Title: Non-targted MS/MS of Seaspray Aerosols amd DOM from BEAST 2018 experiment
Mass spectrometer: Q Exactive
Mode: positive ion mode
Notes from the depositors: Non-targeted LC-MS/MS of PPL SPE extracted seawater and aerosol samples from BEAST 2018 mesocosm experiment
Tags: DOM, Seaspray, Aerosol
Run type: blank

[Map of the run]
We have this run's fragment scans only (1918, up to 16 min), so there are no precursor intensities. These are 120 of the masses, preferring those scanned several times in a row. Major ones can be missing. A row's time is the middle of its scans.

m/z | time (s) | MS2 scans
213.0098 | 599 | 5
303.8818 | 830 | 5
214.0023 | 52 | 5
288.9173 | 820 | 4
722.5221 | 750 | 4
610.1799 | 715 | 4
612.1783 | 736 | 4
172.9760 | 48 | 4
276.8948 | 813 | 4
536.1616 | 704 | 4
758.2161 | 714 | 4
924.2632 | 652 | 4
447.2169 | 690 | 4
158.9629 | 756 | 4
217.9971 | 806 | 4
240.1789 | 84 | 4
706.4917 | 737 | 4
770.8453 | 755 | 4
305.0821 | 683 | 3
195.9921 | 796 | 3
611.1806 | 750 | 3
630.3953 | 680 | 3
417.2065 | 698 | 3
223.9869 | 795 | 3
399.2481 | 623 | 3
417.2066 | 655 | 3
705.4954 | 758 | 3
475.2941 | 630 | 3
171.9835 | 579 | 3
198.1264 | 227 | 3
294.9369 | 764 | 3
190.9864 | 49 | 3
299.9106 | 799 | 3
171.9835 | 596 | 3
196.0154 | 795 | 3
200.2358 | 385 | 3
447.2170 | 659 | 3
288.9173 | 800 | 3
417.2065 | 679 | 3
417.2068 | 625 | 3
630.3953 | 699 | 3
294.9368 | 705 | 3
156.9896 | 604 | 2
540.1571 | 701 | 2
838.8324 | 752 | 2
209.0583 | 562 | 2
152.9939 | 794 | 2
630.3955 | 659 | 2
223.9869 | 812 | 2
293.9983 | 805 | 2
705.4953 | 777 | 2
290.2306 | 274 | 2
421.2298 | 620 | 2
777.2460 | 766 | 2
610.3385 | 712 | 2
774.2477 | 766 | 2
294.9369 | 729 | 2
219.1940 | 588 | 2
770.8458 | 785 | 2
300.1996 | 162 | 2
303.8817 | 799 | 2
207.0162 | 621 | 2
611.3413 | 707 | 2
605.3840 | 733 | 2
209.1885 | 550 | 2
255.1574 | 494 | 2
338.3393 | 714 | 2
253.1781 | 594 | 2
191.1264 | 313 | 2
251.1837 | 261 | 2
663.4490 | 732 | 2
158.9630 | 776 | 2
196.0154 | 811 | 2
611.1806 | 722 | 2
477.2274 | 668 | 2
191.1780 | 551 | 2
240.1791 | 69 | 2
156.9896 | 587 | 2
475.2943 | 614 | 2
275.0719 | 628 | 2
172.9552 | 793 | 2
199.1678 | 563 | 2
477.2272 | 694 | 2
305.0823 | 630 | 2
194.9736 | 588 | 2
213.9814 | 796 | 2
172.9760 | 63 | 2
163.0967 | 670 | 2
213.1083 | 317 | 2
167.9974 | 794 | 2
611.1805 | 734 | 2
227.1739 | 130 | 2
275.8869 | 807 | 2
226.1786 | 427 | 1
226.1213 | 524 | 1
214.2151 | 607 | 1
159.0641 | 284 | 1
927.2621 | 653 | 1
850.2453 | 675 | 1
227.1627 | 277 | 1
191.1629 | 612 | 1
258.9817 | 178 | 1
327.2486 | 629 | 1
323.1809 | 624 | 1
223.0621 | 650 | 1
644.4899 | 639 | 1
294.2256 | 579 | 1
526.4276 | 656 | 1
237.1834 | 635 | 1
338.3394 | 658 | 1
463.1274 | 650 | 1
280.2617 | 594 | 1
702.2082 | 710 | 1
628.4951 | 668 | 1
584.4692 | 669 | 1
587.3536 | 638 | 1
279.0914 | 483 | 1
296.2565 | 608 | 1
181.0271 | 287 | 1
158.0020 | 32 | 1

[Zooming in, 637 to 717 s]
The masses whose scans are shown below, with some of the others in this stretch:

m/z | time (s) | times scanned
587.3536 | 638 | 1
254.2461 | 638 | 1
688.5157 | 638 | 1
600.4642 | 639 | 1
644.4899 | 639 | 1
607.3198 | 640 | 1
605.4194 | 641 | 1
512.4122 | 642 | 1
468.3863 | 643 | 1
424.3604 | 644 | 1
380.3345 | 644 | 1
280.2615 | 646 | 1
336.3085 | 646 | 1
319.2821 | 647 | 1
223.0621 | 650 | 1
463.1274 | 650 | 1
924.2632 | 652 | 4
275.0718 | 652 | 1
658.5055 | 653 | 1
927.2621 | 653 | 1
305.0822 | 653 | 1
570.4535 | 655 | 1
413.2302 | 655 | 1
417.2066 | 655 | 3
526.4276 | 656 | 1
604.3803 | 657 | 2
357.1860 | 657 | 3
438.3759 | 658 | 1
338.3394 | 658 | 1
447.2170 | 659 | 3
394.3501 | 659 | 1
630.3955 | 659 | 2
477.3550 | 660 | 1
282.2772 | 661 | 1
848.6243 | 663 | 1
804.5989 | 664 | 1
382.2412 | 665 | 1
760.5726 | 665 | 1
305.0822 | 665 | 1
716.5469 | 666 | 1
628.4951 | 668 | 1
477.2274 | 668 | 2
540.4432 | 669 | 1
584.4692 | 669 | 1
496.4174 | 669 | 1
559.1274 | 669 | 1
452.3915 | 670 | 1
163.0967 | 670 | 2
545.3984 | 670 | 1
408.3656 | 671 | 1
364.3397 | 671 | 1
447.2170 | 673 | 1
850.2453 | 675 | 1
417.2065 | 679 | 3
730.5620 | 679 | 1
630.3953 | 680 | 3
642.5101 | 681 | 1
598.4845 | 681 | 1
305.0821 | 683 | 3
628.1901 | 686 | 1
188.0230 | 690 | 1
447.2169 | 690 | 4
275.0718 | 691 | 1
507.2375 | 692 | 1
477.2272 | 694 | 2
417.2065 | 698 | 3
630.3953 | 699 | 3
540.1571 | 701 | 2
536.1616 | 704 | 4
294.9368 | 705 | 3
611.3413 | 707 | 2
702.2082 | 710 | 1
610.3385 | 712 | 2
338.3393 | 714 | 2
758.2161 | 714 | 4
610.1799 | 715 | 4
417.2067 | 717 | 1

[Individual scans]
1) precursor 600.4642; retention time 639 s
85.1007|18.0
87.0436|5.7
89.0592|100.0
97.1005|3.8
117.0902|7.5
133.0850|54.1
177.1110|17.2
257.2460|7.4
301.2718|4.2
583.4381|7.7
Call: [M+NH4]+ of C30H62O10; a weak lead is CCCCCCCCCCOCC(C)OCC(C)OCCOCCOCCOCCOCCOCCOCCO or something close to it. (p = 0.50). Class: Organooxygen compounds.
Assigned peaks: m/z 85.1007 C6H13+; m/z 87.0436 C4H7O2+; m/z 89.0592 C4H9O2+; m/z 117.0902 C6H13O2+; m/z 133.0850 C6H13O3+; m/z 177.1110 C8H17O4+; m/z 257.2460 C16H33O2+; m/z 301.2718 C18H37O3+; m/z 583.4381 C30H63O10+ (loss of NH3)

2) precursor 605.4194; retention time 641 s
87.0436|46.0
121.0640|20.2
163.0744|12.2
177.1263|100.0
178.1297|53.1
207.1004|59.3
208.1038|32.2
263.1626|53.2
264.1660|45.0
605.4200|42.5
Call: Comes out with scan 1, and the two masses fit one molecule, C30H62O10, as [M+NH4]+ there and [M+Na]+ here. So this ion is probably C30H62NaO10+.
Assigned peaks: m/z 87.0436 C4H7O2+; m/z 121.0640 C8H9O+; m/z 163.0744 C10H11O2+; m/z 177.1263 C12H17O+; m/z 207.1004 C12H15O3+; m/z 263.1626 C16H23O3+; m/z 605.4200 C30H62NaO10+ (precursor)

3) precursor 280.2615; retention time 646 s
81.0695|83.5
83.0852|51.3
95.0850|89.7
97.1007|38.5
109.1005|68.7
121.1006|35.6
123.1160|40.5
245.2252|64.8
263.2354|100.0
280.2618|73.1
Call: Ion formula C18H34NO+; adduct and structure open. (p = 0.99). Class: Fatty Acyls.
Assigned peaks: m/z 81.0695 C6H9+; m/z 83.0852 C6H11+; m/z 95.0850 C7H11+; m/z 97.1007 C7H13+; m/z 109.1005 C8H13+; m/z 121.1006 C9H13+; m/z 123.1160 C9H15+; m/z 245.2252 C18H29+ (loss of H2O + NH3); m/z 263.2354 C18H31O+ (loss of NH3); m/z 280.2618 C18H34NO+ (precursor)

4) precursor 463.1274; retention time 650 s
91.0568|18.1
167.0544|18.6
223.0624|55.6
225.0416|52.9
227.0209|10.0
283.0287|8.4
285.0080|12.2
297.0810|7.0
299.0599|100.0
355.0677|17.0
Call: Reads as siloxane background ion. (p = 0.99)

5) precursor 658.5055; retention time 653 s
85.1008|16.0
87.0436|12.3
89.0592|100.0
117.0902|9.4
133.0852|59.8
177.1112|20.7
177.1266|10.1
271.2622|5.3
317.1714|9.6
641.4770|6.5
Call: [M+NH4]+ of C33H68O11; a weak lead is C13-Alcohol-10-ethoxylate, CCCCCCCCCCCCCOCCOCCOCCOCCOCCOCCOCCOCCOCCOCCO or something close to it. (p = 0.52). Class: Organooxygen compounds.
Chance of each structure for C33H68O11 [M+NH4]+: 0.41 C13-Alcohol-10-ethoxylate, CCCCCCCCCCCCCOCCOCCOCCOCCOCCOCCOCCOCCOCCOCCO; 0.05 CC(C)CCCCCCCCCCOCCOCCOCCOCCOCCOCCOCCOCCOCCOCCO; 0.54 not listed
Assigned peaks: m/z 85.1008 C6H13+; m/z 87.0436 C4H7O2+; m/z 89.0592 C4H9O2+; m/z 117.0902 C6H13O2+; m/z 133.0852 C6H13O3+; m/z 177.1112 C8H17O4+; m/z 177.1266 C12H17O+; m/z 271.2622 C17H35O2+; m/z 317.1714 C19H25O4+; m/z 641.4770 C33H69O11+ (loss of NH3)

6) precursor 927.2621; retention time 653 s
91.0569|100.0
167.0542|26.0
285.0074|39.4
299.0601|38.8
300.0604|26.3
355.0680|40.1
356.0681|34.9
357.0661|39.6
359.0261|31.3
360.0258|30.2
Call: No annotation.

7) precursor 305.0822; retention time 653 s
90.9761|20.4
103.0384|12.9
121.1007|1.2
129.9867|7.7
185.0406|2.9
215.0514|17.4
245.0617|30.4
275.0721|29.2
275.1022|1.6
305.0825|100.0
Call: Best ion formula, uncertain: C10H18NaO9+. (p = 0.62).
Assigned peaks: m/z 103.0384 C4H7O3+; m/z 185.0406 C6H10NaO5+; m/z 215.0514 C7H12NaO6+ (loss of C3H6O3); m/z 245.0617 C8H14NaO7+ (loss of C2H4O2); m/z 275.0721 C9H16NaO8+ (loss of CH2O); m/z 305.0825 C10H18NaO9+ (precursor)

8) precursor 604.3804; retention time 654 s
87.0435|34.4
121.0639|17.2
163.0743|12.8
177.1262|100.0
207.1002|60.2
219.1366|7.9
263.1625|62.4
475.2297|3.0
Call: [M+NH4]+ of C34H50O8, probably Cc1cc(CCC(=O)OCCOCCOCCOC(=O)CCc2cc(C)c(O)c(C(C)(C)C)c2)cc(C(C)(C)C)c1O. (p = 0.85). Class: Benzene and substituted derivatives.
Chance of each structure for C34H50O8 [M+NH4]+: 0.85 Cc1cc(CCC(=O)OCCOCCOCCOC(=O)CCc2cc(C)c(O)c(C(C)(C)C)c2)cc(C(C)(C)C)c1O; 0.15 not listed
Assigned peaks: m/z 87.0435 C4H7O2+; m/z 121.0639 C8H9O+; m/z 163.0743 C10H11O2+; m/z 177.1262 C12H17O+ (piece *Cc1cc(C)c(O)c(C(C)(C)C)c1); m/z 207.1002 C12H15O3+; m/z 219.1366 C14H19O2+ (piece *C(=O)CCc1cc(C)c(O)c(C(C)(C)C)c1); m/z 263.1625 C16H23O3+ (piece *CCOC(=O)CCc1cc(C)c(O)c(C(C)(C)C)c1)

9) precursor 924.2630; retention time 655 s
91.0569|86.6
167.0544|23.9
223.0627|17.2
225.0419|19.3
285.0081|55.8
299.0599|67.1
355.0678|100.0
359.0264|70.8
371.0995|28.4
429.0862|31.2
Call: Reads as siloxane background ion. (p = 0.95)

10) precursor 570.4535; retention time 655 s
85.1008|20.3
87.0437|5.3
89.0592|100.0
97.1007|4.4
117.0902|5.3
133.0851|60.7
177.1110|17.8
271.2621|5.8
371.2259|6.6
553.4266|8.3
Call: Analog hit: Polidocanol | CCCCCCCCCCCCOCCOCCOCCOCCOCCOCCOCCOCCOCCO | [M+NH4]+ | delta -30.0106 | -CH2O. Ion C29H64NO9+, neutral C29H60O9. The link is tentative.
Assigned peaks: m/z 85.1008 C6H13+; m/z 87.0437 C4H7O2+; m/z 89.0592 C4H9O2+; m/z 97.1007 C7H13+; m/z 117.0902 C6H13O2+; m/z 133.0851 C6H13O3+; m/z 177.1110 C8H17O4+; m/z 271.2621 C17H35O2+; m/z 553.4266 C29H61O9+ (loss of NH3)

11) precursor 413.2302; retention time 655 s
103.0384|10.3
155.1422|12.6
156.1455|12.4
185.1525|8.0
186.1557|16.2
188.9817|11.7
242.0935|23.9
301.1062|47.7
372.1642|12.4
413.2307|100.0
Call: Best ion formula, uncertain: C20H38NaO5S+. A better scan would help confirm this. (p = 0.72).
Assigned peaks: m/z 103.0384 C4H7O3+; m/z 155.1422 C10H19O+; m/z 185.1525 C11H21O2+; m/z 188.9817 C4H6NaO5S+; m/z 301.1062 C12H22NaO5S+; m/z 413.2307 C20H38NaO5S+ (precursor)

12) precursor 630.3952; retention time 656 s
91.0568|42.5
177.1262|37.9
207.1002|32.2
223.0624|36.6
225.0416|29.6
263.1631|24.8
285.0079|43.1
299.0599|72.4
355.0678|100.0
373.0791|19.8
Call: Best ion formula, uncertain: C36H56NO8+.

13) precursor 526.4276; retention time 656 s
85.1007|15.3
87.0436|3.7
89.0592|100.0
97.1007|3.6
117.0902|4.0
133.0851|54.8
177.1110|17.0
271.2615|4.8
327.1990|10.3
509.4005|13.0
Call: Likely formula C27H56O8 ([M+NH4]+, ion C27H60NO8+). (p = 0.96). Class: Organooxygen compounds.
Chance of each structure for C27H56O8 [M+NH4]+: 0.19 CCCCCCCCCCCCCOCCOCCOCCOCCOCCOCCOCCO; 0.10 CCCCCCCCCCCC(C)OCCOCCOCCOCCOCCOCCOCCO (in silico); 0.71 not listed
Assigned peaks: m/z 85.1007 C6H13+; m/z 117.0902 C6H13O2+; m/z 271.2615 C17H35O2+; m/z 327.1990 C14H31O8+; m/z 509.4005 C27H57O8+ (loss of NH3)

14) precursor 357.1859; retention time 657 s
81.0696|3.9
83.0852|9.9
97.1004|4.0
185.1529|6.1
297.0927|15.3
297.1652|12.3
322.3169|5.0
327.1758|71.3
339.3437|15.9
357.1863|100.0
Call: Best ion formula, uncertain: C16H30NaO7+. (p = 0.60).
Assigned peaks: m/z 81.0696 C6H9+; m/z 83.0852 C6H11+; m/z 97.1004 C7H13+; m/z 185.1529 C11H21O2+; m/z 297.1652 C14H26NaO5+ (loss of C2H4O2); m/z 327.1758 C15H28NaO6+ (loss of CH2O); m/z 357.1863 C16H30NaO7+ (precursor)

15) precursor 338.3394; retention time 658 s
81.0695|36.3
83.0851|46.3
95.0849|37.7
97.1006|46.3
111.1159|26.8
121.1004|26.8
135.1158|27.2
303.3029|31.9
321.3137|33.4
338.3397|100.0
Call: Likely formula C22H43NO ([M+H]+, ion C22H44NO+). (p = 0.96). Class: Fatty Acyls.
Assigned peaks: m/z 81.0695 C6H9+; m/z 83.0851 C6H11+; m/z 95.0849 C7H11+; m/z 97.1006 C7H13+; m/z 111.1159 C8H15+; m/z 121.1004 C9H13+; m/z 135.1158 C10H15+; m/z 303.3029 C22H39+ (loss of H2O + NH3); m/z 321.3137 C22H41O+ (loss of NH3); m/z 338.3397 C22H44NO+ (precursor)

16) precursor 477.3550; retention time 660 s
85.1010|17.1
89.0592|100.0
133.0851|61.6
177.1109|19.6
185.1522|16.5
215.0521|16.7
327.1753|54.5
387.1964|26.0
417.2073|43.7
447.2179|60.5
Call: Best ion formula, uncertain: C29H49O5+.

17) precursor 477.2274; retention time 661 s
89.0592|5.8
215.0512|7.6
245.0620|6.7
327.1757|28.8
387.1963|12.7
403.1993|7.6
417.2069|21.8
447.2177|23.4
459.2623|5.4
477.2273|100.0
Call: Best ion formula, uncertain: C20H38NaO11+. (p = 0.66).
Assigned peaks: m/z 89.0592 C4H9O2+; m/z 215.0512 C7H12NaO6+; m/z 245.0620 C8H14NaO7+; m/z 327.1757 C15H28NaO6+; m/z 387.1963 C17H32NaO8+ (loss of C3H6O3); m/z 417.2069 C18H34NaO9+ (loss of C2H4O2); m/z 447.2177 C19H36NaO10+ (loss of CH2O); m/z 477.2273 C20H38NaO11+ (precursor)

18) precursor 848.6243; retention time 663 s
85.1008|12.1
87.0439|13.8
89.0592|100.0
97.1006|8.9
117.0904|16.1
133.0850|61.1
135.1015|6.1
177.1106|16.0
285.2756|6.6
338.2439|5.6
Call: Likely formula C42H86O15 ([M+NH4]+, ion C42H90NO15+). (p = 0.78). Class: Organooxygen compounds.
Chance of each structure for C42H86O15 [M+NH4]+: 0.47 CCCCCCCCCCCCCCOCCOCCOCCOCCOCCOCCOCCOCCOCCOCCOCCOCCOCCOCCO; 0.53 not listed
Assigned peaks: m/z 85.1008 C6H13+; m/z 87.0439 C4H7O2+; m/z 89.0592 C4H9O2+; m/z 97.1006 C7H13+; m/z 117.0904 C6H13O2+; m/z 133.0850 C6H13O3+; m/z 135.1015 C6H15O3+; m/z 177.1106 C8H17O4+

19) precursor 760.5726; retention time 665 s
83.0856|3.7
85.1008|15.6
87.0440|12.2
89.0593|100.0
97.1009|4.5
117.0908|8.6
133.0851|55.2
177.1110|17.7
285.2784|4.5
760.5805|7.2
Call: [M+NH4]+ of C38H78O13; a weak lead is CCCCCCCCCCCCCCOCCOCCOCCOCCOCCOCCOCCOCCOCCOCCOCCOCCO or something close to it. (p = 0.62). Class: Organooxygen compounds.
Assigned peaks: m/z 85.1008 C6H13+; m/z 87.0440 C4H7O2+; m/z 89.0593 C4H9O2+; m/z 97.1009 C7H13+; m/z 117.0908 C6H13O2+; m/z 133.0851 C6H13O3+; m/z 177.1110 C8H17O4+; m/z 760.5805 C38H82NO13+ (precursor)

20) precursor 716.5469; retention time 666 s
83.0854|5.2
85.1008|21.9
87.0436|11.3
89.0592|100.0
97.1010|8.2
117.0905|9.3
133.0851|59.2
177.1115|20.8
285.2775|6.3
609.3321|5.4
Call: [M+NH4]+ of C36H74O12; a weak lead is CCCCCCCCCCCCCCOCCOCCOCCOCCOCCOCCOCCOCCOCCOCCOCCO or something close to it. (p = 0.53). Class: Organooxygen compounds.
Assigned peaks: m/z 83.0854 C6H11+; m/z 85.1008 C6H13+; m/z 87.0436 C4H7O2+; m/z 89.0592 C4H9O2+; m/z 97.1010 C7H13+; m/z 117.0905 C6H13O2+; m/z 133.0851 C6H13O3+; m/z 177.1115 C8H17O4+; m/z 285.2775 C18H37O2+

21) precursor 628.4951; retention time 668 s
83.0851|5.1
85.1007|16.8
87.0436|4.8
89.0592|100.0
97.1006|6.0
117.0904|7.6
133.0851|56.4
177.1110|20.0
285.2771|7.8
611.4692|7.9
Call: [M+NH4]+ of C32H66O10; a weak lead is CCCCCCCCCCCCCCOCCOCCOCCOCCOCCOCCOCCOCCOCCO or something close to it. (p = 0.62). Class: Organooxygen compounds.
Assigned peaks: m/z 83.0851 C6H11+; m/z 85.1007 C6H13+; m/z 87.0436 C4H7O2+; m/z 89.0592 C4H9O2+; m/z 97.1006 C7H13+; m/z 117.0904 C6H13O2+; m/z 133.0851 C6H13O3+; m/z 177.1110 C8H17O4+; m/z 285.2771 C18H37O2+; m/z 611.4692 C32H67O10+ (loss of NH3)

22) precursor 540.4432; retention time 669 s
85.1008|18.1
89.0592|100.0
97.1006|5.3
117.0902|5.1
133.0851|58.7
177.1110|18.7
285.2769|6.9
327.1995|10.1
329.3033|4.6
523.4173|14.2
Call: [M+NH4]+ of C28H58O8; a weak lead is CCCCCCCCCCCCCCOCCOCCOCCOCCOCCOCCOCCO or something close to it. (p = 0.53). Class: Organooxygen compounds.
Assigned peaks: m/z 85.1008 C6H13+; m/z 97.1006 C7H13+; m/z 117.0902 C6H13O2+; m/z 285.2769 C18H37O2+; m/z 327.1995 C14H31O8+; m/z 523.4173 C28H59O8+ (loss of NH3)

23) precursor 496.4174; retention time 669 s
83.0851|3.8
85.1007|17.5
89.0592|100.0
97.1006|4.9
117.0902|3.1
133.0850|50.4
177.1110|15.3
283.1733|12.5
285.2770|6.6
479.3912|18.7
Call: [M+NH4]+ of C26H54O7; a weak lead is 3,6,9,12,15,18-Hexaoxadotriacontan-1-ol, CCCCCCCCCCCCCCOCCOCCOCCOCCOCCOCCO or something close to it. (p = 0.59). Class: Organooxygen compounds.
Assigned peaks: m/z 85.1007 C6H13+; m/z 97.1006 C7H13+; m/z 283.1733 C12H27O7+; m/z 479.3912 C26H55O7+ (loss of NH3)

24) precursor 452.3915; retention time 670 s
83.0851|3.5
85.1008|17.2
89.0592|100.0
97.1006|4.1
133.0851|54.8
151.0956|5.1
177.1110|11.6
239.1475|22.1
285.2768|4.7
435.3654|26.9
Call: [M+NH4]+ of C24H50O6; probably CCCCCCCCCCCCCCOCCOCCOCCOCCOCCO or a near isomer. (p = 0.73). Class: Organooxygen compounds.
Assigned peaks: m/z 85.1008 C6H13+; m/z 97.1006 C7H13+; m/z 151.0956 C6H15O4+; m/z 239.1475 C10H23O6+; m/z 435.3654 C24H51O6+ (loss of NH3)

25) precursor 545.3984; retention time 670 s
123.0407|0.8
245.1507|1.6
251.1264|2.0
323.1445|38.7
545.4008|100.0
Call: Comes out with scan 22, and together they fit one molecule, C28H58O8, as [M+NH4]+ there and [M+Na]+ here. That would make the ion C28H58NaO8+.

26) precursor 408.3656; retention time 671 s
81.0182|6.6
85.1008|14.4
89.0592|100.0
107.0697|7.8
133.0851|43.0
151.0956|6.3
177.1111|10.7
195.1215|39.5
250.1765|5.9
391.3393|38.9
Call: [M+NH4]+ of C22H46O5; a weak lead is 2-[2-[2-(2-tetradecoxyethoxy)ethoxy]ethoxy]ethanol, CCCCCCCCCCCCCCOCCOCCOCCOCCO or something close to it. (p = 0.68). Class: Organooxygen compounds.
Assigned peaks: m/z 85.1008 C6H13+; m/z 107.0697 C4H11O3+; m/z 151.0956 C6H15O4+; m/z 195.1215 C8H19O5+; m/z 391.3393 C22H47O5+ (loss of NH3)

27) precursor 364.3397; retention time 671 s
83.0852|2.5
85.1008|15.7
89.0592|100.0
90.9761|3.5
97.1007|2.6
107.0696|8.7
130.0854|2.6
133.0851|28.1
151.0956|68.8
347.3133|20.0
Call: [M+NH4]+ of C20H42O4; a weak lead is 2-[2-(2-tetradecoxyethoxy)ethoxy]ethanol, CCCCCCCCCCCCCCOCCOCCOCCO or something close to it. (p = 0.61). Class: Organooxygen compounds.
Assigned peaks: m/z 85.1008 C6H13+; m/z 107.0696 C4H11O3+; m/z 151.0956 C6H15O4+; m/z 347.3133 C20H43O4+ (loss of NH3)

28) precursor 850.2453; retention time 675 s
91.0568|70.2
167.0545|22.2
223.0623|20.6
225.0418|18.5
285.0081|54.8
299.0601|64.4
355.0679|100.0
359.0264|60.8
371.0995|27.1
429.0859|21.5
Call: Reads as siloxane background ion. (p = 0.95)

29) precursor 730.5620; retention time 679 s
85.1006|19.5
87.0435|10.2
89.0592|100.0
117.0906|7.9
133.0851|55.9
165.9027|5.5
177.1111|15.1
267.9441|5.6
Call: [M+NH4]+ of C37H76O12; a weak lead is CCCCCCCCCCCCCCCOCCOCCOCCOCCOCCOCCOCCOCCOCCOCCOCCO or something close to it. (p = 0.52).
Assigned peaks: m/z 85.1006 C6H13+; m/z 87.0435 C4H7O2+; m/z 89.0592 C4H9O2+; m/z 117.0906 C6H13O2+; m/z 133.0851 C6H13O3+; m/z 177.1111 C8H17O4+

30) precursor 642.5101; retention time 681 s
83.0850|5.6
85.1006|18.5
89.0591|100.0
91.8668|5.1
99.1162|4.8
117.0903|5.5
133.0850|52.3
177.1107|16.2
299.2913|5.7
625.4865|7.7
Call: [M+NH4]+ of C33H68O10; a weak lead is CCCCCCCCCCCCCCCOCCOCCOCCOCCOCCOCCOCCOCCOCCO or something close to it. (p = 0.50). Class: Organooxygen compounds.
Assigned peaks: m/z 83.0850 C6H11+; m/z 85.1006 C6H13+; m/z 89.0591 C4H9O2+; m/z 99.1162 C7H15+; m/z 117.0903 C6H13O2+; m/z 133.0850 C6H13O3+; m/z 177.1107 C8H17O4+; m/z 625.4865 C33H69O10+ (loss of NH3)

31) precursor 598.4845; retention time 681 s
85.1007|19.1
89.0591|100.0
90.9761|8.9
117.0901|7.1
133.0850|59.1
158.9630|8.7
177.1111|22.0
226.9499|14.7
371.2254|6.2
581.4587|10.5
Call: [M+NH4]+ of C31H64O9; a weak lead is CCCCCCCCCCCCCCCOCCOCCOCCOCCOCCOCCOCCOCCO or something close to it. (p = 0.67). Class: Organooxygen compounds.
Assigned peaks: m/z 85.1007 C6H13+; m/z 117.0901 C6H13O2+; m/z 371.2254 C16H35O9+; m/z 581.4587 C31H65O9+ (loss of NH3)

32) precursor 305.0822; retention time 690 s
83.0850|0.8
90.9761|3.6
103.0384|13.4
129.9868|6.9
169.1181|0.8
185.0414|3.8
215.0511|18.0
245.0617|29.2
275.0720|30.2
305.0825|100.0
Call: Best ion formula, uncertain: C10H18NaO9+. (p = 0.62).
Assigned peaks: m/z 103.0384 C4H7O3+; m/z 185.0414 C6H10NaO5+; m/z 215.0511 C7H12NaO6+ (loss of C3H6O3); m/z 245.0617 C8H14NaO7+ (loss of C2H4O2); m/z 275.0720 C9H16NaO8+ (loss of CH2O); m/z 305.0825 C10H18NaO9+ (precursor)

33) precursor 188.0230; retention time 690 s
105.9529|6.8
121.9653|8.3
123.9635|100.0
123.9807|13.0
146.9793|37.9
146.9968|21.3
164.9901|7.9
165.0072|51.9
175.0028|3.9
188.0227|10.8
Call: Reads as iron adduct ion (FeC5H12N2O2+). (p = 0.81)

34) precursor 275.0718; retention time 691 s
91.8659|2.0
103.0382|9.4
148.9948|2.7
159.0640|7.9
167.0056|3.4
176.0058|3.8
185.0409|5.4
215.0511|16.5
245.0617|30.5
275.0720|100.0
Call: Best ion formula, uncertain: C9H16NaO8+. (p = 0.62).
Chance of each structure for C9H16O8 [M+Na]+: 0.28 acetyloxymethoxymethoxymethoxymethoxymethyl acetate, CC(=O)OCOCOCOCOCOC(C)=O; 0.72 not listed
Assigned peaks: m/z 103.0382 C4H7O3+; m/z 159.0640 C7H11O4+; m/z 185.0409 C6H10NaO5+ (loss of C3H6O3); m/z 215.0511 C7H12NaO6+ (loss of C2H4O2); m/z 245.0617 C8H14NaO7+ (loss of CH2O); m/z 275.0720 C9H16NaO8+ (precursor)

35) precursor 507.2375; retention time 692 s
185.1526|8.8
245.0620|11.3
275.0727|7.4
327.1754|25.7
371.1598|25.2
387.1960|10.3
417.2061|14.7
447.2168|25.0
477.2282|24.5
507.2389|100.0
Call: Losses from the precursor: CH2O to 477.2282, C2H4O2 to 447.2168, C6H12O6 to 327.1754.

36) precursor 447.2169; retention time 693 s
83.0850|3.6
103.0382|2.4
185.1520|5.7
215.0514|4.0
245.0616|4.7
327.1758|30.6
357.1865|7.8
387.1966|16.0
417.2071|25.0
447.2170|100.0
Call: Losses from the precursor: CH2O to 417.2071, C2H4O2 to 387.1966. Candidate ion formulas, none certain: C25H35O5S+ 0.67; C19H36NaO10+ 0.19. If C25H35O5S+: fragments: 417.2071 C24H33O4S+, 387.1966 C23H31O3S+, 357.1865 C22H29O2S+, 327.1758 C21H27OS+, 245.0616 C14H13O2S+, 215.0514 C13H11OS+, 185.1520 C11H21O2+, 103.0382 C4H7O3+, 83.0850 C6H11+.

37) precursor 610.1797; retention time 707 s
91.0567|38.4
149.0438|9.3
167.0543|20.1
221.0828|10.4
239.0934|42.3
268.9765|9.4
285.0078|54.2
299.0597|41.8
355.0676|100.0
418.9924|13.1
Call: Reads as siloxane background ion. (p = 0.95)

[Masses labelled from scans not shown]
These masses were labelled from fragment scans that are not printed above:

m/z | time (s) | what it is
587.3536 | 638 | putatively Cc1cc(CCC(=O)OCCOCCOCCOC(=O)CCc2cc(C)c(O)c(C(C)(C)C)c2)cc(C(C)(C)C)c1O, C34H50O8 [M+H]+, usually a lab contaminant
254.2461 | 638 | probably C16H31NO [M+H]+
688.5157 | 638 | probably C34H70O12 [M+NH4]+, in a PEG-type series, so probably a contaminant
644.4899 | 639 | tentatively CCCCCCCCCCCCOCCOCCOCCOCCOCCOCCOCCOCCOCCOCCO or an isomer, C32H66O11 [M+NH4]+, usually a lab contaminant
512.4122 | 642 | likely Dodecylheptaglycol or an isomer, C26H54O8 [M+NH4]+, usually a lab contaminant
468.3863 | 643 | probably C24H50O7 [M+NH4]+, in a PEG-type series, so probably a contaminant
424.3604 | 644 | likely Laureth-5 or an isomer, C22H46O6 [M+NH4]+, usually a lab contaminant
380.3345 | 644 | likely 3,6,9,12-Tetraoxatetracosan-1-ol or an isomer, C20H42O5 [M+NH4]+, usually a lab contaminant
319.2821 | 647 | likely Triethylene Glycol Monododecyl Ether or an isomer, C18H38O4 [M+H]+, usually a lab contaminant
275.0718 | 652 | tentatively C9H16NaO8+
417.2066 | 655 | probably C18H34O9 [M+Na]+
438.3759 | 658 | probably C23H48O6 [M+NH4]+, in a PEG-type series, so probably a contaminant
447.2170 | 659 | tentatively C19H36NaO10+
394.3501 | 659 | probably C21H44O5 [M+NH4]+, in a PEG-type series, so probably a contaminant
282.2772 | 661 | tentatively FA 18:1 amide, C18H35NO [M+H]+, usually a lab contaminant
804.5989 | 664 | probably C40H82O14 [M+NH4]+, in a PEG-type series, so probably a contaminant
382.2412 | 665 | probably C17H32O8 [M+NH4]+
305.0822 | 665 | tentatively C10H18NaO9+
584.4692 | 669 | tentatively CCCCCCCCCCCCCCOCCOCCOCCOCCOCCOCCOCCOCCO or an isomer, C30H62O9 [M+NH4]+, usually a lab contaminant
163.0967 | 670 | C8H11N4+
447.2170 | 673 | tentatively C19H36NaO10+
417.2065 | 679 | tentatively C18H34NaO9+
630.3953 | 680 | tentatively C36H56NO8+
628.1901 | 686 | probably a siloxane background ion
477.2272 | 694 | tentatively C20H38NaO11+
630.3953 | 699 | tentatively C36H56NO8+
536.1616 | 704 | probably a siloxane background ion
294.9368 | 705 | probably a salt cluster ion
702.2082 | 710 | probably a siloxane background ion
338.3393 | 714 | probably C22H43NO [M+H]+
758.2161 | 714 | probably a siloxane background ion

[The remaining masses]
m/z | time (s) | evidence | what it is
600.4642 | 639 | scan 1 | tentatively CCCCCCCCCCOCC(C)OCC(C)OCCOCCOCCOCCOCCOCCOCCO or an isomer, C30H62O10 [M+NH4]+, usually a lab contaminant
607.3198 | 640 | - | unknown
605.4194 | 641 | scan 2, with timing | probably [M+Na]+ of the molecule that gives 600.4642 (tentatively CCCCCCCCCCOCC(C)OCC(C)OCCOCCOCCOCCOCCOCCOCCO or an isomer), usually a lab contaminant
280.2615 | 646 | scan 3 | C18H34NO+
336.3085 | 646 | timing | probably [M+NH4]+ of the molecule that gives 319.2821 (likely Triethylene Glycol Monododecyl Ether or an isomer), usually a lab contaminant
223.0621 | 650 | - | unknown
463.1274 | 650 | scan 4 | probably a siloxane background ion
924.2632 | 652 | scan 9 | probably a siloxane background ion
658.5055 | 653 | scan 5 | tentatively C13-Alcohol-10-ethoxylate or an isomer, C33H68O11 [M+NH4]+, usually a lab contaminant
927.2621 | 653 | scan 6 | unknown
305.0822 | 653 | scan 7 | tentatively C10H18NaO9+
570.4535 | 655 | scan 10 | probably C29H60O9 [M+NH4]+, in a PEG-type series, so probably a contaminant
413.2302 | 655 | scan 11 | tentatively C20H38NaO5S+
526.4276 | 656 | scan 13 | probably C27H56O8 [M+NH4]+, in a PEG-type series, so probably a contaminant
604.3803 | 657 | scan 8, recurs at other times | likely Cc1cc(CCC(=O)OCCOCCOCCOC(=O)CCc2cc(C)c(O)c(C(C)(C)C)c2)cc(C(C)(C)C)c1O, C34H50O8 [M+NH4]+, usually a lab contaminant (perhaps background, or a peak's tail)
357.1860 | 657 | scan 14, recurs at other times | tentatively C16H30NaO7+ (perhaps background, or a peak's tail)
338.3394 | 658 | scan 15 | probably C22H43NO [M+H]+
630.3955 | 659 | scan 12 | tentatively C36H56NO8+
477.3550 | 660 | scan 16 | tentatively C29H49O5+
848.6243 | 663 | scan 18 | probably C42H86O15 [M+NH4]+, in a PEG-type series, so probably a contaminant
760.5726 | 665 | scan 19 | tentatively CCCCCCCCCCCCCCOCCOCCOCCOCCOCCOCCOCCOCCOCCOCCOCCOCCO or an isomer, C38H78O13 [M+NH4]+, usually a lab contaminant
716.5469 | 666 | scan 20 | tentatively CCCCCCCCCCCCCCOCCOCCOCCOCCOCCOCCOCCOCCOCCOCCOCCO or an isomer, C36H74O12 [M+NH4]+, usually a lab contaminant
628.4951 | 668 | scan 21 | tentatively CCCCCCCCCCCCCCOCCOCCOCCOCCOCCOCCOCCOCCOCCO or an isomer, C32H66O10 [M+NH4]+, usually a lab contaminant
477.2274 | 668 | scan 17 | tentatively C20H38NaO11+
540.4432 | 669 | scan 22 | tentatively CCCCCCCCCCCCCCOCCOCCOCCOCCOCCOCCOCCO or an isomer, C28H58O8 [M+NH4]+, usually a lab contaminant
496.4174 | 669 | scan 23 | tentatively 3,6,9,12,15,18-Hexaoxadotriacontan-1-ol or an isomer, C26H54O7 [M+NH4]+, usually a lab contaminant
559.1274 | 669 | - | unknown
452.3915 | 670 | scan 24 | likely CCCCCCCCCCCCCCOCCOCCOCCOCCOCCO or an isomer, C24H50O6 [M+NH4]+, usually a lab contaminant
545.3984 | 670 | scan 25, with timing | probably [M+Na]+ of the molecule that gives 540.4432 (tentatively CCCCCCCCCCCCCCOCCOCCOCCOCCOCCOCCOCCO or an isomer), usually a lab contaminant
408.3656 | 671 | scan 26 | tentatively 2-[2-[2-(2-tetradecoxyethoxy)ethoxy]ethoxy]ethanol or an isomer, C22H46O5 [M+NH4]+, usually a lab contaminant
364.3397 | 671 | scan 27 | tentatively 2-[2-(2-tetradecoxyethoxy)ethoxy]ethanol or an isomer, C20H42O4 [M+NH4]+, usually a lab contaminant
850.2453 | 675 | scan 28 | probably a siloxane background ion
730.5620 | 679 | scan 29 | tentatively CCCCCCCCCCCCCCCOCCOCCOCCOCCOCCOCCOCCOCCOCCOCCOCCO or an isomer, C37H76O12 [M+NH4]+, usually a lab contaminant
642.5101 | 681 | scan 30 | tentatively CCCCCCCCCCCCCCCOCCOCCOCCOCCOCCOCCOCCOCCOCCO or an isomer, C33H68O10 [M+NH4]+, usually a lab contaminant
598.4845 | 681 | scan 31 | tentatively CCCCCCCCCCCCCCCOCCOCCOCCOCCOCCOCCOCCOCCO or an isomer, C31H64O9 [M+NH4]+, usually a lab contaminant
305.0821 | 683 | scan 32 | tentatively C10H18NaO9+
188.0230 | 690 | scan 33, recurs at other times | probably an iron adduct ion (perhaps background, or a peak's tail)
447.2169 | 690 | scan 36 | unknown
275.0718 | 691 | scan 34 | tentatively C9H16NaO8+
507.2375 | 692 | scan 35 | unknown
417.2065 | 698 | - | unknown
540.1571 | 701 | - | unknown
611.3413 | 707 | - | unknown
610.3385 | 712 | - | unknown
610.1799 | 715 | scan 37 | probably a siloxane background ion
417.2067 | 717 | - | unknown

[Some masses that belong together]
- At 639 s, 2 masses probably come from one molecule, tentatively CCCCCCCCCCOCC(C)OCC(C)OCCOCCOCCOCCOCCOCCOCCO or an isomer (C30H62O10), usually a lab contaminant: 600.4642 [M+NH4]+ and 605.4194 [M+Na]+.
- At 647 s, 2 masses probably come from one molecule, likely Triethylene Glycol Monododecyl Ether or an isomer (C18H38O4), usually a lab contaminant: 319.2821 [M+H]+ and 336.3085 [M+NH4]+.
- At 669 s, 2 masses probably come from one molecule, tentatively CCCCCCCCCCCCCCOCCOCCOCCOCCOCCOCCOCCO or an isomer (C28H58O8), usually a lab contaminant: 540.4432 [M+NH4]+ and 545.3984 [M+Na]+.